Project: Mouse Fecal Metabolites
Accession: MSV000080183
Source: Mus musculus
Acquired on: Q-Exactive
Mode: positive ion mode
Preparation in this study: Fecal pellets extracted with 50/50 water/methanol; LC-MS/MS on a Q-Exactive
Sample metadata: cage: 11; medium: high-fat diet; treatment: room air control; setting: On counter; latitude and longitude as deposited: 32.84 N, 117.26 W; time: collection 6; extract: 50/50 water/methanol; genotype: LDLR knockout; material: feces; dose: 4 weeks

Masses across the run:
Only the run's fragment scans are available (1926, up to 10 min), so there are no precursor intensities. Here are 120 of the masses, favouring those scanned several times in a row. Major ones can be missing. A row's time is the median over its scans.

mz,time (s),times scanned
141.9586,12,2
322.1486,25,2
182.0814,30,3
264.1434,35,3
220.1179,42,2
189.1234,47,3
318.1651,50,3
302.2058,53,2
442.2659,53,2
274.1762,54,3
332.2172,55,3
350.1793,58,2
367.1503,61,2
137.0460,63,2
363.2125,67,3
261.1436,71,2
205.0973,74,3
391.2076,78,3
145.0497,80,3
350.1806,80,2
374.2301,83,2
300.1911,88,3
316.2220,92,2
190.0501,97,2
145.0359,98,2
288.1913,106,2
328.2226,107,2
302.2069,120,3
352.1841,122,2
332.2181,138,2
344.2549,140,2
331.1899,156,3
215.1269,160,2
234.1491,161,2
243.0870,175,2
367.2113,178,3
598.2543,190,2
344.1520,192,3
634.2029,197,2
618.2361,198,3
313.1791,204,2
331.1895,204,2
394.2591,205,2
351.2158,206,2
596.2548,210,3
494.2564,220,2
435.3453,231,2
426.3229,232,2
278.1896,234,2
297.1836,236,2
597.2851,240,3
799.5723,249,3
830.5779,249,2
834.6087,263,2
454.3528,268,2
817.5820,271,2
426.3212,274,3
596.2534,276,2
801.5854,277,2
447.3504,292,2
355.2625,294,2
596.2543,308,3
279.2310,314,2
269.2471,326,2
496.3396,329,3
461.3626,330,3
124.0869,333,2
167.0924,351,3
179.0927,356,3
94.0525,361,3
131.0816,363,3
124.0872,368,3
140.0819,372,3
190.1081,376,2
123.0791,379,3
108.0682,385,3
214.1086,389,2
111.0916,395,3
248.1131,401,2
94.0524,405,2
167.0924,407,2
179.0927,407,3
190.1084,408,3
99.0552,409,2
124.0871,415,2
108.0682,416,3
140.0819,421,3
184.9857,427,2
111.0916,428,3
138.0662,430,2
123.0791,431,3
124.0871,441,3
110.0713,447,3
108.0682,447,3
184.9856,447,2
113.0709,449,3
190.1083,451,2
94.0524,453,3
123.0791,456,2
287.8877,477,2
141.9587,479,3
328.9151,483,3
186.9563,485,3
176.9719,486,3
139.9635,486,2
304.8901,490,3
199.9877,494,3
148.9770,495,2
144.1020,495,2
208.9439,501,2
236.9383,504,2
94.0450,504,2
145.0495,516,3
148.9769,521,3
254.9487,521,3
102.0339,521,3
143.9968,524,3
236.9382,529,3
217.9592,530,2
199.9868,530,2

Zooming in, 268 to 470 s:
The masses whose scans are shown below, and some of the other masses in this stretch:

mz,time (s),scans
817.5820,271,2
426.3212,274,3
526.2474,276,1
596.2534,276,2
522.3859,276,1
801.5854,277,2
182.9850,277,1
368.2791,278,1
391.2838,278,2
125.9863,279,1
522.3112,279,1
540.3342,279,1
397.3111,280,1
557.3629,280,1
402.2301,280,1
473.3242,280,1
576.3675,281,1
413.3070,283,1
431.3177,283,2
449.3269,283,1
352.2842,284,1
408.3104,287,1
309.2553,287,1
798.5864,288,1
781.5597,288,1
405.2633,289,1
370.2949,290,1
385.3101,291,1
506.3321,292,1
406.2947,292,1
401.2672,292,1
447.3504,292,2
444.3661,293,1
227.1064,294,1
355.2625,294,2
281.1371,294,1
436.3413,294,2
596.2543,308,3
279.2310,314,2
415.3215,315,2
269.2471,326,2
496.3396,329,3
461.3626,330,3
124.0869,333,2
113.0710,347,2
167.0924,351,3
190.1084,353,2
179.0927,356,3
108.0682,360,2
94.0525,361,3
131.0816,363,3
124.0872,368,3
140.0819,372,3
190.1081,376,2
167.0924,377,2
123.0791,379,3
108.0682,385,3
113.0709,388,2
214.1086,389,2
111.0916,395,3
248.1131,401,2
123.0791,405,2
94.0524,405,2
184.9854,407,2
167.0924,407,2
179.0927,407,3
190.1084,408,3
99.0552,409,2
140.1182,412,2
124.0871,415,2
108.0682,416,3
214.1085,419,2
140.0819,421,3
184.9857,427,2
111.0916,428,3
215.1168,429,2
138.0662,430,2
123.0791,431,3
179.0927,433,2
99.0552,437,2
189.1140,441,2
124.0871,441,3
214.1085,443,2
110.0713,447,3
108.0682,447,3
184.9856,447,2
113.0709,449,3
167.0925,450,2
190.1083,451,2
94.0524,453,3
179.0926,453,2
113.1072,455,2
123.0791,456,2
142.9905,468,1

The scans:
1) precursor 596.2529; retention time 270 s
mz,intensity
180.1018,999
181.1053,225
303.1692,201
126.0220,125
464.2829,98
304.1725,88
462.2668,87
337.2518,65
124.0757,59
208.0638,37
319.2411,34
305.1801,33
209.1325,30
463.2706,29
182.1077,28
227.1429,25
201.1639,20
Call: Ion formula probably C26H46NO10S2+. (p = 0.53).
Peak formulas, by exact mass:
- 124.0757: C7H10NO+
- 126.0220: C2H8NO3S+
- 180.1018: C10H14NO2+
- 337.2518: C24H33O+
- 462.2668: C22H40NO9+
- 464.2829: C22H42NO9+

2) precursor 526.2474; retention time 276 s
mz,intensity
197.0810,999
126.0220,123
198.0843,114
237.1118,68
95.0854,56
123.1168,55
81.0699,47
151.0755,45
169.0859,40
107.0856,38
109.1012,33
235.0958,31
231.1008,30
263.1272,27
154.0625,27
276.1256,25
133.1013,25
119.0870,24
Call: Fragments with one fitting formula: 123.1168 C9H15+, 95.0854 C7H11+. No formula scored well. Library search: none.

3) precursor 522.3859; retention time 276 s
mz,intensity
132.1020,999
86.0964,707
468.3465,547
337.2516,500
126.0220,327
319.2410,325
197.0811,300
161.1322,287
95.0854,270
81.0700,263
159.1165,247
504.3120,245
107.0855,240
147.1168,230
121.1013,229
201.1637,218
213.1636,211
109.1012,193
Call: Fragments with one fitting formula: 161.1322 C12H17+, 159.1165 C12H15+, 147.1168 C11H15+, 121.1013 C9H13+, 109.1012 C8H13+, 107.0855 C8H11+, 95.0854 C7H11+, 86.0964 C5H12N+, 81.0700 C6H9+. No formula scored well. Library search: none.

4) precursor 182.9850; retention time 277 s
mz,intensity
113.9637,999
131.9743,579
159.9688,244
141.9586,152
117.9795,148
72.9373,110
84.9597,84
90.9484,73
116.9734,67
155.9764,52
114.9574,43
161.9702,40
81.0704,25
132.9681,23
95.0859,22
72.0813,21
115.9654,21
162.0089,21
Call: Reads as inorganic or metal-containing ion. (p = 0.80)

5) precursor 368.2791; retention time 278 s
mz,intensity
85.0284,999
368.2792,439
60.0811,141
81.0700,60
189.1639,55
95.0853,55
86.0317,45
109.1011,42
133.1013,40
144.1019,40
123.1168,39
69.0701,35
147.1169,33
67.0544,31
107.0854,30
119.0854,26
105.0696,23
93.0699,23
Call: The ion is C21H38NO4+. (p = 1.00). Class: Fatty Acyls.
Peak formulas, by exact mass:
- 60.0811: C3H10N+
- 81.0700: C6H9+
- 85.0284: C4H5O2+
- 95.0853: C7H11+
- 109.1011: C8H13+
- 133.1013: C10H13+
- 189.1639: C14H21+
- 368.2792: C21H38NO4+ (precursor)

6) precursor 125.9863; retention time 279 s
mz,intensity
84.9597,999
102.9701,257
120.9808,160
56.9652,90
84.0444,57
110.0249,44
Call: Probably not a sample metabolite as such: calcium adduct ion, CaC3H4NO2+. (p = 0.65)

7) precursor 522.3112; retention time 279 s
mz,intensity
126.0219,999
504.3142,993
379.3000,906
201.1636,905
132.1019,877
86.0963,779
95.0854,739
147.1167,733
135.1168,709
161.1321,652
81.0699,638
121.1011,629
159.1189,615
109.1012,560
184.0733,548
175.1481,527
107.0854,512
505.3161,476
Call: Fragments with one fitting formula: 161.1321 C12H17+, 147.1167 C11H15+, 135.1168 C10H15+, 121.1011 C9H13+, 109.1012 C8H13+, 107.0854 C8H11+, 95.0854 C7H11+, 86.0963 C5H12N+, 81.0699 C6H9+. No formula scored well. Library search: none.

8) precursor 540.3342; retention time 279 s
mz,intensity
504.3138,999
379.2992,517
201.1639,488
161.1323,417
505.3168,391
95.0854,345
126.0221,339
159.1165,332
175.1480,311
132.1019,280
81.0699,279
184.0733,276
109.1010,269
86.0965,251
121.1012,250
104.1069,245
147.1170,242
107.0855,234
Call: The ion is C29H50NO6S+. (p = 0.97). Class: Steroids and steroid derivatives. This scan alone may not settle the call.
Peak formulas, by exact mass:
- 81.0699: C6H9+
- 86.0965: C5H12N+
- 95.0854: C7H11+
- 104.1069: C5H14NO+
- 107.0855: C8H11+
- 109.1010: C8H13+
- 121.1012: C9H13+
- 126.0221: C2H8NO3S+
- 132.1019: C6H14NO2+
- 147.1170: C11H15+
- 159.1165: C12H15+
- 161.1323: C12H17+
- 175.1480: C13H19+
- 201.1639: C15H21+
- 379.2992: C27H39O+
- 504.3138: C29H46NO4S+ loss of 2 H2O

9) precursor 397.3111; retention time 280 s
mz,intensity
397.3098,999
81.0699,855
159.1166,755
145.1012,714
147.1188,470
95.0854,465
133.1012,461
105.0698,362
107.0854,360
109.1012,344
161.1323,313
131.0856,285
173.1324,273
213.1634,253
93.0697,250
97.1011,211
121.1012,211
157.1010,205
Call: The ion is C27H41O2+. (p = 1.00). Class: Steroids and steroid derivatives.
Peak formulas, by exact mass:
- 81.0699: C6H9+
- 93.0697: C7H9+
- 95.0854: C7H11+
- 97.1011: C7H13+
- 105.0698: C8H9+
- 107.0854: C8H11+
- 109.1012: C8H13+
- 121.1012: C9H13+
- 131.0856: C10H11+
- 133.1012: C10H13+
- 145.1012: C11H13+
- 157.1010: C12H13+
- 159.1166: C12H15+
- 161.1323: C12H17+
- 173.1324: C13H17+
- 213.1634: C16H21+
- 397.3098: C27H41O2+ (precursor)

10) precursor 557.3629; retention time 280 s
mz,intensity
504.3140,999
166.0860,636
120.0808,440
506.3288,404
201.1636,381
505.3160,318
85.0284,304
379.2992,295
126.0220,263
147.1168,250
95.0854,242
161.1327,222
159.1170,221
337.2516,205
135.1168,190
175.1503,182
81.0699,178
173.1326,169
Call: Likely formula C29H49NO6S ([M+NH4]+, ion C29H53N2O6S+). (p = 0.78). Class: Steroids and steroid derivatives.
Peak formulas, by exact mass:
- 81.0699: C6H9+
- 85.0284: C4H5O2+
- 95.0854: C7H11+
- 120.0808: C8H10N+
- 126.0220: C2H8NO3S+
- 135.1168: C10H15+
- 147.1168: C11H15+
- 159.1170: C12H15+
- 161.1327: C12H17+
- 166.0860: C9H12NO2+
- 173.1326: C13H17+
- 201.1636: C15H21+
- 337.2516: C16H37N2O3S+
- 504.3140: C29H46NO4S+ loss of 2 H2O + NH3

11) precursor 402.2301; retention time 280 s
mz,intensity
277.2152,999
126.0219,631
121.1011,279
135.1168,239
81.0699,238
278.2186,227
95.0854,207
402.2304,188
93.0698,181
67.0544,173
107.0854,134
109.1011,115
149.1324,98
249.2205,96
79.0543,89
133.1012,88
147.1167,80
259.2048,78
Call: Tentatively the lipid FA 18:3;O amide of taurine (C20H35NO5S, [M+H]+). (p = 0.62).
Peak formulas, by exact mass:
- 67.0544: C5H7+
- 79.0543: C6H7+
- 81.0699: C6H9+
- 93.0698: C7H9+
- 95.0854: C7H11+
- 107.0854: C8H11+
- 109.1011: C8H13+
- 121.1011: C9H13+
- 126.0219: C2H8NO3S+
- 133.1012: C10H13+
- 135.1168: C10H15+
- 147.1167: C11H15+
- 149.1324: C11H17+
- 249.2205: C17H29O+
- 259.2048: C18H27O+
- 277.2152: C18H29O2+
- 402.2304: C20H36NO5S+ (precursor)

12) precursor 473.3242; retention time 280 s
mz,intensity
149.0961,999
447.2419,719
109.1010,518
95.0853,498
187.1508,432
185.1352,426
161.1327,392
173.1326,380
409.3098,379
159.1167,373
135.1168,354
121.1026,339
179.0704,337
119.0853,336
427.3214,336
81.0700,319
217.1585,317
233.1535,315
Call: Likely formula C29H44O5 ([M+H]+, ion C29H45O5+). (p = 0.85).
Peak formulas, by exact mass:
- 81.0700: C6H9+
- 95.0853: C7H11+
- 109.1010: C8H13+
- 119.0853: C9H11+
- 135.1168: C10H15+
- 149.0961: C10H13O+
- 159.1167: C12H15+
- 161.1327: C12H17+
- 173.1326: C13H17+
- 179.0704: C10H11O3+
- 217.1585: C15H21O+
- 233.1535: C15H21O2+
- 409.3098: C28H41O2+ loss of CH2O2 + H2O
- 427.3214: C28H43O3+ loss of CH2O2

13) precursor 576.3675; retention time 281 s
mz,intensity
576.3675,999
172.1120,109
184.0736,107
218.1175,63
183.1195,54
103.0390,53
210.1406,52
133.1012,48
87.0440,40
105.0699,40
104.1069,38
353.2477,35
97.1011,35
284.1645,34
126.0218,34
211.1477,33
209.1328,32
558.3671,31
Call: Fragments with one fitting formula: 172.1120 C12H14N+, 133.1012 C10H13+, 105.0699 C8H9+, 104.1069 C5H14NO+, 103.0390 C4H7O3+, 97.1011 C7H13+, 87.0440 C4H7O2+. Possible markers: 104.1069 (choline). No formula scored well. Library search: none.

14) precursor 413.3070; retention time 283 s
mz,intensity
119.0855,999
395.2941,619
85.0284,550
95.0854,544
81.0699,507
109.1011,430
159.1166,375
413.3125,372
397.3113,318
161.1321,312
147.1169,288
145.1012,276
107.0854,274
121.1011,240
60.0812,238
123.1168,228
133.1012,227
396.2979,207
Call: The ion is C27H41O3+. (p = 1.00). Class: Steroids and steroid derivatives.
Peak formulas, by exact mass:
- 81.0699: C6H9+
- 85.0284: C4H5O2+
- 95.0854: C7H11+
- 107.0854: C8H11+
- 109.1011: C8H13+
- 119.0855: C9H11+
- 121.1011: C9H13+
- 123.1168: C9H15+
- 133.1012: C10H13+
- 145.1012: C11H13+
- 147.1169: C11H15+
- 159.1166: C12H15+
- 161.1321: C12H17+
- 395.2941: C27H39O2+ loss of H2O

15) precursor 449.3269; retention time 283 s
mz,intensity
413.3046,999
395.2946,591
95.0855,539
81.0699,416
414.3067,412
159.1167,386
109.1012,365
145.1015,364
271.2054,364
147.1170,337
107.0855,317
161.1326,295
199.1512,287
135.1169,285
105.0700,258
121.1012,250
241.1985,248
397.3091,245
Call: The ion is C27H45O5+. (p = 1.00). Class: Steroids and steroid derivatives.
Peak formulas, by exact mass:
- 81.0699: C6H9+
- 95.0855: C7H11+
- 105.0700: C8H9+
- 107.0855: C8H11+
- 109.1012: C8H13+
- 121.1012: C9H13+
- 135.1169: C10H15+
- 145.1015: C11H13+
- 147.1170: C11H15+
- 159.1167: C12H15+
- 161.1326: C12H17+
- 271.2054: C19H27O+
- 395.2946: C27H39O2+ loss of 3 H2O
- 413.3046: C27H41O3+ loss of 2 H2O

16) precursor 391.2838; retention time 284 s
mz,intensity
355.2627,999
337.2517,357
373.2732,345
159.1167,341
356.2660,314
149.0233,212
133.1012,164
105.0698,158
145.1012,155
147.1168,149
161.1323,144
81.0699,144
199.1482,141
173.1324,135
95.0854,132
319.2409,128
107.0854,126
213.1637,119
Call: The ion is C24H39O4+. (p = 1.00). Class: Steroids and steroid derivatives.
Peak formulas, by exact mass:
- 81.0699: C6H9+
- 95.0854: C7H11+
- 105.0698: C8H9+
- 107.0854: C8H11+
- 133.1012: C10H13+
- 145.1012: C11H13+
- 147.1168: C11H15+
- 149.0233: C8H5O3+
- 159.1167: C12H15+
- 161.1323: C12H17+
- 173.1324: C13H17+
- 199.1482: C15H19+
- 213.1637: C16H21+
- 319.2409: C24H31+
- 337.2517: C24H33O+ loss of 3 H2O
- 355.2627: C24H35O2+ loss of 2 H2O
- 373.2732: C24H37O3+ loss of H2O

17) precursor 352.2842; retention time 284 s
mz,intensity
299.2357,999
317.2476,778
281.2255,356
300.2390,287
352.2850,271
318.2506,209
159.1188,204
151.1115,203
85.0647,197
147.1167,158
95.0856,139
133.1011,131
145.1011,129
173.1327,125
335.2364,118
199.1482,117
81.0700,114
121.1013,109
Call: Likely formula C21H34O3 ([M+NH4]+, ion C21H38NO3+). (p = 0.92). Class: Steroids and steroid derivatives.
Possible structures for C21H34O3 [M+NH4]+ (probability):
- 0.14 5alpha-pregnan-3alpha,11beta-diol-20-one, CC(=O)C1CCC2C3CCC4CC(O)CCC4(C)C3C(O)CC12C
- 0.10 CC(=O)C1CCC2C3CC(O)C4CC(O)CCC4(C)C3CCC12C
- 0.04 3alpha,12alpha-Dihydroxy-5beta-pregnan-20-one, CC(=O)C1CCC2C3CCC4CC(O)CCC4(C)C3CC(O)C12C
- 0.04 CC(=O)C1(O)CCC2C3CCC4CC(O)CCC4(C)C3CCC21C
- 0.68 other
Peak formulas, by exact mass:
- 81.0700: C6H9+
- 85.0647: C5H9O+
- 95.0856: C7H11+
- 121.1013: C9H13+
- 133.1011: C10H13+
- 145.1011: C11H13+
- 147.1167: C11H15+
- 151.1115: C10H15O+
- 173.1327: C13H17+
- 281.2255: C21H29+
- 299.2357: C21H31O+ loss of 2 H2O + NH3
- 317.2476: C21H33O2+ loss of H2O + NH3
- 352.2850: C21H38NO3+ (precursor)

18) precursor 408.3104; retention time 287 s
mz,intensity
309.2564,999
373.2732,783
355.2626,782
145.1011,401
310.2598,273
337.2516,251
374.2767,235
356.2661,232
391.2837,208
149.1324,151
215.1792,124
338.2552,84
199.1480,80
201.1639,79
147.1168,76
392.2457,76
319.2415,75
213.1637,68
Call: Formula C24H38O4, ion [M+NH4]+. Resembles 12-Ketolithocholic acid (CC(CCC(=O)O)C1CCC2C3CCC4CC(O)CCC4(C)C3CC(=O)C12C) but not peak for peak; possibly an isomer. Compound class: Lipids and lipid-like molecules / Steroids and steroid derivatives.
Peak formulas, by exact mass:
- 145.1011: C11H13+
- 147.1168: C11H15+
- 149.1324: C11H17+
- 199.1480: C15H19+
- 201.1639: C15H21+
- 213.1637: C16H21+
- 215.1792: C16H23+
- 309.2564: C23H33+
- 337.2516: C24H33O+
- 355.2626: C24H35O2+ loss of 2 H2O + NH3
- 373.2732: C24H37O3+ loss of H2O + NH3
- 391.2837: C24H39O4+ loss of NH3

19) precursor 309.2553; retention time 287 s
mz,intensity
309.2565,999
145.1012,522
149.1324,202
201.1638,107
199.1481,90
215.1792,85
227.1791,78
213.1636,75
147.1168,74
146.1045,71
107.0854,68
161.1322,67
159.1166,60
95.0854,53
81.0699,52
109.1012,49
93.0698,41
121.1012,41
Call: The ion is C23H33+. May be an in-source fragment. (p = 0.95).
Peak formulas, by exact mass:
- 81.0699: C6H9+
- 93.0698: C7H9+
- 95.0854: C7H11+
- 107.0854: C8H11+
- 109.1012: C8H13+
- 121.1012: C9H13+
- 145.1012: C11H13+
- 147.1168: C11H15+
- 149.1324: C11H17+
- 159.1166: C12H15+
- 161.1322: C12H17+
- 199.1481: C15H19+
- 201.1638: C15H21+
- 213.1636: C16H21+ loss of C7H12
- 215.1792: C16H23+ loss of C7H10
- 227.1791: C17H23+ loss of C6H10
- 309.2565: C23H33+ (precursor)

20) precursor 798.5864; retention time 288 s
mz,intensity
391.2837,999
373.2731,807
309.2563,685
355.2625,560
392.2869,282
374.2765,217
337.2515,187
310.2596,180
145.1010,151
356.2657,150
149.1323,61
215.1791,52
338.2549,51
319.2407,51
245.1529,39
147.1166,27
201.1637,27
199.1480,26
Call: Comes out with scan 18, and together they fit one molecule, C24H38O4, as [M+NH4]+ there and [2M+NH4]+ here. That would make the ion C48H80NO8+.
Peak formulas, by exact mass:
- 145.1010: C11H13+
- 149.1323: C11H17+
- 215.1791: C16H23+
- 309.2563: C23H33+
- 319.2407: C24H31+
- 337.2515: C24H33O+
- 355.2625: C24H35O2+
- 373.2731: C24H37O3+
- 391.2837: C24H39O4+

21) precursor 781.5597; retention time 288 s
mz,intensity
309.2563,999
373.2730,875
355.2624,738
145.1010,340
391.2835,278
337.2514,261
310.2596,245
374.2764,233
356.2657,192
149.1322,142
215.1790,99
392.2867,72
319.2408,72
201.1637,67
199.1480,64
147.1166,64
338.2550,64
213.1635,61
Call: Elutes with scan 18, and the two masses fit one molecule, C24H38O4, as [M+NH4]+ there and [2M+H]+ here. The ion is then C48H77O8+.
Peak formulas, by exact mass:
- 145.1010: C11H13+
- 147.1166: C11H15+
- 149.1322: C11H17+
- 199.1480: C15H19+
- 201.1637: C15H21+
- 213.1635: C16H21+
- 215.1790: C16H23+
- 309.2563: C23H33+
- 319.2408: C24H31+
- 337.2514: C24H33O+
- 355.2624: C24H35O2+
- 373.2730: C24H37O3+
- 391.2835: C24H39O4+

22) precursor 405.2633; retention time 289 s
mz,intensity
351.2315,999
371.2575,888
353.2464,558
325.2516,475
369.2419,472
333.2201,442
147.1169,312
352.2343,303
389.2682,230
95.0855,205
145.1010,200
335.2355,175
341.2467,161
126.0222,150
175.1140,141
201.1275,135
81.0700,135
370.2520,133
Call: Likely formula C24H36O5 ([M+H]+, ion C24H37O5+). (p = 0.77). Class: Steroids and steroid derivatives.
Peak formulas, by exact mass:
- 81.0700: C6H9+
- 95.0855: C7H11+
- 145.1010: C11H13+
- 147.1169: C11H15+
- 201.1275: C14H17O+
- 325.2516: C23H33O+ loss of CH4O4
- 333.2201: C24H29O+
- 341.2467: C23H33O2+ loss of CH2O2 + H2O
- 351.2315: C24H31O2+ loss of 3 H2O
- 369.2419: C24H33O3+ loss of 2 H2O
- 370.2520: C24H34O3+•

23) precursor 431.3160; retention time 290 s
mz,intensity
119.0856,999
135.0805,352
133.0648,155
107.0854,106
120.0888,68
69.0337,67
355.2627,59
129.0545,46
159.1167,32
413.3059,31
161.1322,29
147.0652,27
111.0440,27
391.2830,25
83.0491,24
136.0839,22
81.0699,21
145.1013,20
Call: The ion is C27H43O4+. (p = 0.98).
Peak formulas, by exact mass:
- 69.0337: C4H5O+
- 107.0854: C8H11+
- 119.0856: C9H11+
- 129.0545: C6H9O3+
- 133.0648: C9H9O+
- 135.0805: C9H11O+
- 355.2627: C24H35O2+ loss of C3H8O2

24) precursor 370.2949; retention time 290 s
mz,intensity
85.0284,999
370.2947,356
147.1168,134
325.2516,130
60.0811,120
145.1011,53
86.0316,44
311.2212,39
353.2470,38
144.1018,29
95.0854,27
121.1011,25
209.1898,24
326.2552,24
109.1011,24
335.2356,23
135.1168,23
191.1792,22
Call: CAR 14:1, C21H39NO4, [M+H]+; acylcarnitine by its class-specific fragments.
Peak formulas, by exact mass:
- 60.0811: C3H10N+
- 85.0284: C4H5O2+
- 145.1011: C11H13+
- 147.1168: C11H15+
- 370.2947: C21H40NO4+ (precursor)

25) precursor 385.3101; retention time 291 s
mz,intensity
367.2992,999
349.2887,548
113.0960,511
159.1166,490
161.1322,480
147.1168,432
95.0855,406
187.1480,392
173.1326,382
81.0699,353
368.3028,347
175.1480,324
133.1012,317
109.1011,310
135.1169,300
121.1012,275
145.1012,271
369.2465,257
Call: The ion is C26H41O2+. (p = 0.99). Class: Steroids and steroid derivatives.
Peak formulas, by exact mass:
- 81.0699: C6H9+
- 95.0855: C7H11+
- 109.1011: C8H13+
- 113.0960: C7H13O+
- 121.1012: C9H13+
- 133.1012: C10H13+
- 135.1169: C10H15+
- 145.1012: C11H13+
- 147.1168: C11H15+
- 159.1166: C12H15+
- 161.1322: C12H17+
- 173.1326: C13H17+
- 175.1480: C13H19+
- 187.1480: C14H19+
- 349.2887: C26H37+ loss of 2 H2O
- 367.2992: C26H39O+ loss of H2O

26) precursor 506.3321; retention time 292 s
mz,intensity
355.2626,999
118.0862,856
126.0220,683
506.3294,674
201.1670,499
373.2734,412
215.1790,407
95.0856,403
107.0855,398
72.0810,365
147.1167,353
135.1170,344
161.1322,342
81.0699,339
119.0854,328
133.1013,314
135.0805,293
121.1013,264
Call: Ion formula probably C29H48NO4S+. Another ion of the same compound would help confirm this. (p = 0.71).
Peak formulas, by exact mass:
- 72.0810: C4H10N+
- 81.0699: C6H9+
- 95.0856: C7H11+
- 107.0855: C8H11+
- 118.0862: C5H12NO2+
- 119.0854: C9H11+
- 121.1013: C9H13+
- 126.0220: C2H8NO3S+
- 133.1013: C10H13+
- 135.0805: C9H11O+
- 135.1170: C10H15+
- 147.1167: C11H15+
- 161.1322: C12H17+
- 201.1670: C12H25S+
- 215.1790: C16H23+
- 355.2626: C24H35O2+
- 373.2734: C24H37O3+
- 506.3294: C29H48NO4S+ (precursor)

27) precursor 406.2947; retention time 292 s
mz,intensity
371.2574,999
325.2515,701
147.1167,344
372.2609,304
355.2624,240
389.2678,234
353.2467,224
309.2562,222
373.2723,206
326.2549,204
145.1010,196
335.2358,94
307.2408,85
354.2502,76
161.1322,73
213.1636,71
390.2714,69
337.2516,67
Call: The ion is C24H40NO4+. (p = 1.00). Class: Steroids and steroid derivatives.
Peak formulas, by exact mass:
- 145.1010: C11H13+
- 147.1167: C11H15+
- 161.1322: C12H17+
- 213.1636: C16H21+
- 307.2408: C23H31+
- 309.2562: C23H33+
- 325.2515: C23H33O+
- 335.2358: C24H31O+
- 353.2467: C24H33O2+ loss of 2 H2O + NH3
- 371.2574: C24H35O3+ loss of H2O + NH3
- 389.2678: C24H37O4+ loss of NH3

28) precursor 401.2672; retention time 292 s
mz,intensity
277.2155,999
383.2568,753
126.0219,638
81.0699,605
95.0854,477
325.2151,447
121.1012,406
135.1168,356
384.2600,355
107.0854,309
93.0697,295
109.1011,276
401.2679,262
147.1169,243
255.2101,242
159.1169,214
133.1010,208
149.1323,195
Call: The ion is C25H37O4+. (p = 0.99).
Possible structures for C25H36O4 [M+H]+ (probability):
- 0.10 Neocyclocitrinol C, CC(=CC(O)C(C)O)C1CCC2C3=CC(=O)C4CC(=CCC(O)C4)C3CCC12C
- 0.09 Cyclocitrinol, CC(O)C=CC(C)(O)C1CCC2C3=CC(=O)C4CC(=CCC(O)C4)C3CCC21C
- 0.05 Isocyclocitrinol B, CC=CC(O)C(C)(O)C1CCC2C3=CC(=O)C4CC(=CCC(O)C4)C3CCC21C
- 0.76 other
Peak formulas, by exact mass:
- 81.0699: C6H9+
- 93.0697: C7H9+
- 95.0854: C7H11+
- 107.0854: C8H11+
- 109.1011: C8H13+
- 121.1012: C9H13+
- 133.1010: C10H13+
- 135.1168: C10H15+
- 147.1169: C11H15+
- 149.1323: C11H17+
- 159.1169: C12H15+
- 255.2101: C19H27+
- 277.2155: C18H29O2+
- 325.2151: C22H29O2+ loss of C3H8O2
- 383.2568: C25H35O3+ loss of H2O
- 401.2679: C25H37O4+ (precursor)

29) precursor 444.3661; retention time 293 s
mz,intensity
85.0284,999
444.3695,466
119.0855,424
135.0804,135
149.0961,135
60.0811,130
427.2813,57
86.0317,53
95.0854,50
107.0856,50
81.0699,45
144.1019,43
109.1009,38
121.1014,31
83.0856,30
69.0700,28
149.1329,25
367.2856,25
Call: [M+H]+ of CAR 18:0;O, C25H49NO5 (rule-based lipid annotation). Only the carbons, unsaturation and extra oxygens of the chain are known.
Peak formulas, by exact mass:
- 60.0811: C3H10N+
- 81.0699: C6H9+
- 85.0284: C4H5O2+
- 95.0854: C7H11+
- 107.0856: C8H11+
- 119.0855: C9H11+
- 135.0804: C9H11O+
- 144.1019: C7H14NO2+
- 149.0961: C10H13O+
- 444.3695: C25H50NO5+ (precursor)

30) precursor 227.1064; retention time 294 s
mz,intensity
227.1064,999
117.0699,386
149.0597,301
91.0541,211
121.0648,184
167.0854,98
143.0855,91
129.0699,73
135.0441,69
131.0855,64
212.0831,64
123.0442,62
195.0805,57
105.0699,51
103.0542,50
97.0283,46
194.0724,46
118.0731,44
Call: The ion is C15H15O2+. (p = 1.00).
Peak formulas, by exact mass:
- 91.0541: C7H7+
- 97.0283: C5H5O2+
- 103.0542: C8H7+
- 105.0699: C8H9+
- 117.0699: C9H9+
- 121.0648: C8H9O+
- 123.0442: C7H7O2+
- 129.0699: C10H9+ loss of C5H6O2
- 131.0855: C10H11+ loss of C5H4O2
- 135.0441: C8H7O2+ loss of C7H8
- 143.0855: C11H11+ loss of C4H4O2
- 149.0597: C9H9O2+ loss of C6H6
- 167.0854: C13H11+ loss of C2H4O2
- 194.0724: C14H10O+•
- 195.0805: C14H11O+ loss of CH4O
- 212.0831: C14H12O2+•
- 227.1064: C15H15O2+ (precursor)

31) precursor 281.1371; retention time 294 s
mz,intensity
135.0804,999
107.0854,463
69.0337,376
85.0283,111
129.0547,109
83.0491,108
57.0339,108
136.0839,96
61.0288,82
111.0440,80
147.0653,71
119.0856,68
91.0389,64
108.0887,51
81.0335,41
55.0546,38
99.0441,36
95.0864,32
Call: The ion is C15H21O5+. (p = 1.00).
Possible structures for C15H22O6 [M+H-H2O]+ (probability):
- 0.27 Cc1ccc(C2OC(CO)C(O)C(C(O)CO)O2)cc1C
- 0.09 Cc1ccc(C2OCC(O)C(C(O)C(O)CO)O2)cc1C
- 0.07 Cc1ccc(C2OCC(O)C(C(O)C(O)CO)O2)c(C)c1
- 0.57 other
Peak formulas, by exact mass:
- 57.0339: C3H5O+
- 61.0288: C2H5O2+
- 69.0337: C4H5O+
- 81.0335: C5H5O+
- 83.0491: C5H7O+
- 85.0283: C4H5O2+
- 91.0389: C3H7O3+
- 107.0854: C8H11+
- 111.0440: C6H7O2+
- 119.0856: C9H11+
- 129.0547: C6H9O3+
- 135.0804: C9H11O+
- 147.0653: C6H11O4+

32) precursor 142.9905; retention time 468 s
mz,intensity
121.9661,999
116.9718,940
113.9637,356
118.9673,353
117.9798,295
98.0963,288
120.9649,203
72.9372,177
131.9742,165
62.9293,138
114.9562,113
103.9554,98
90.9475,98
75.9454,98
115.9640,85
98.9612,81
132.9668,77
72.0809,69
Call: No formula scored well. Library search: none.

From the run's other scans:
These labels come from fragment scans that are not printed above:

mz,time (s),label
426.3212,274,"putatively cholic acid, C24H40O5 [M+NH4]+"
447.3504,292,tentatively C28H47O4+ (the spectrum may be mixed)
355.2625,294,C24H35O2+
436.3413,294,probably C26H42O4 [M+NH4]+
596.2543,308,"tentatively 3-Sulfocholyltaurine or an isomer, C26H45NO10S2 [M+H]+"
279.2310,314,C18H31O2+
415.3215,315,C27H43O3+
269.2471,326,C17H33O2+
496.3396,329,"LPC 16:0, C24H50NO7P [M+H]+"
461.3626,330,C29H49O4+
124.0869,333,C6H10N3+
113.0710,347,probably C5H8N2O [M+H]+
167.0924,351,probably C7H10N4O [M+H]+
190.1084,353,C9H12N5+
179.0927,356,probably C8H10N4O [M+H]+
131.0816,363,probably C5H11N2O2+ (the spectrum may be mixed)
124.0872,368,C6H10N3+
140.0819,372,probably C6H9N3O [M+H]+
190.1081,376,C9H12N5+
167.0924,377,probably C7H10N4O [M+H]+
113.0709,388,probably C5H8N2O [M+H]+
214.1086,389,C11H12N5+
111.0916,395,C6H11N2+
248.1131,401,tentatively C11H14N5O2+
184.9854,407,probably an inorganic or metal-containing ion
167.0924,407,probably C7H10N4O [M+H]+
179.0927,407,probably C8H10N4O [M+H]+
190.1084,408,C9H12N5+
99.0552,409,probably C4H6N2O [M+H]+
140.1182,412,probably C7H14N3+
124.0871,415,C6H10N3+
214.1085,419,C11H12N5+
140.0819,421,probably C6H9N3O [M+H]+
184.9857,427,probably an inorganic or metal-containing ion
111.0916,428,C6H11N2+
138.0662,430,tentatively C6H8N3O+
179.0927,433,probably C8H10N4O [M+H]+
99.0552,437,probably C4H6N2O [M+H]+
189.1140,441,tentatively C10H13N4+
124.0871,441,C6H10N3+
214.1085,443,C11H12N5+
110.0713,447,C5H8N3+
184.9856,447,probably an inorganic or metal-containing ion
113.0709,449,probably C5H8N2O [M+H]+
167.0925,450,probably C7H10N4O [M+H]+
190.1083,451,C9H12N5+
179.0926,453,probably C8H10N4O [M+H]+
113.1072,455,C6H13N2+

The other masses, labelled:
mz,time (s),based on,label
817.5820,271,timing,probably [2M+H]+ of the molecule that gives 426.3212 (putatively cholic acid)
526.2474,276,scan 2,unknown
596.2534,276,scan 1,tentatively C26H46NO10S2+
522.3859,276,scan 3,unknown
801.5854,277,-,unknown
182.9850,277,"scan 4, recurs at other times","probably an inorganic or metal-containing ion (perhaps background, or a peak's tail)"
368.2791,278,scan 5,C21H38NO4+
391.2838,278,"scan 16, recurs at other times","C24H39O4+ (perhaps background, or a peak's tail)"
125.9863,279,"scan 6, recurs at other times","probably a calcium adduct ion (perhaps background, or a peak's tail)"
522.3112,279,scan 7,unknown
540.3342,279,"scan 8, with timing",probably [M+H]+ of the molecule that gives 557.3629 (C29H49NO6S)
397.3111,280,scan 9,C27H41O2+
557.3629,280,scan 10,probably C29H49NO6S [M+NH4]+
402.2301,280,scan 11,"tentatively FA 18:3;O amide of taurine, C20H35NO5S [M+H]+"
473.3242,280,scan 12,probably C29H44O5 [M+H]+
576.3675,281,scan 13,unknown
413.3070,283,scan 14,C27H41O3+
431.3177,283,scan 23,C27H43O4+
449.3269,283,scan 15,C27H45O5+
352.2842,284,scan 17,probably C21H34O3 [M+NH4]+
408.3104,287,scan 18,"tentatively 12-Ketolithocholic acid or an isomer, C24H38O4 [M+NH4]+"
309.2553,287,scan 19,probably C23H33+
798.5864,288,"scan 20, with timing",probably [2M+NH4]+ of the molecule that gives 408.3104 (tentatively 12-Ketolithocholic acid or an isomer)
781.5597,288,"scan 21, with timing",probably [2M+H]+ of the molecule that gives 408.3104 (tentatively 12-Ketolithocholic acid or an isomer)
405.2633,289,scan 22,probably C24H36O5 [M+H]+
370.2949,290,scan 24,"CAR 14:1, C21H39NO4 [M+H]+"
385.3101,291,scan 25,C26H41O2+
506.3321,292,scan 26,tentatively C29H48NO4S+
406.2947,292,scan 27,C24H40NO4+
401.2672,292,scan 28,C25H37O4+
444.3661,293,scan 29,"CAR 18:0;O, C25H49NO5 [M+H]+"
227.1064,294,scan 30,C15H15O2+
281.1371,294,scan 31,C15H21O5+
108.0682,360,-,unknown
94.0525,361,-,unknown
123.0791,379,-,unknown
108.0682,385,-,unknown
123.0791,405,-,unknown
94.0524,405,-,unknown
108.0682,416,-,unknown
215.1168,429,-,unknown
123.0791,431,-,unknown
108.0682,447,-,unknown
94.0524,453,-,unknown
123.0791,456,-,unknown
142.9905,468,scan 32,unknown

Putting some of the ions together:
- At 274 s, 2 masses probably come from one molecule, putatively cholic acid (C24H40O5): 426.3212 [M+NH4]+ and 817.5820 [2M+H]+.
- At 280 s, 2 masses probably come from one molecule, C29H49NO6S: 557.3629 [M+NH4]+ and 540.3342 [M+H]+.
- At 287 s, 3 masses probably come from one molecule, tentatively 12-Ketolithocholic acid or an isomer (C24H38O4): 408.3104 [M+NH4]+, 781.5597 [2M+H]+ and 798.5864 [2M+NH4]+.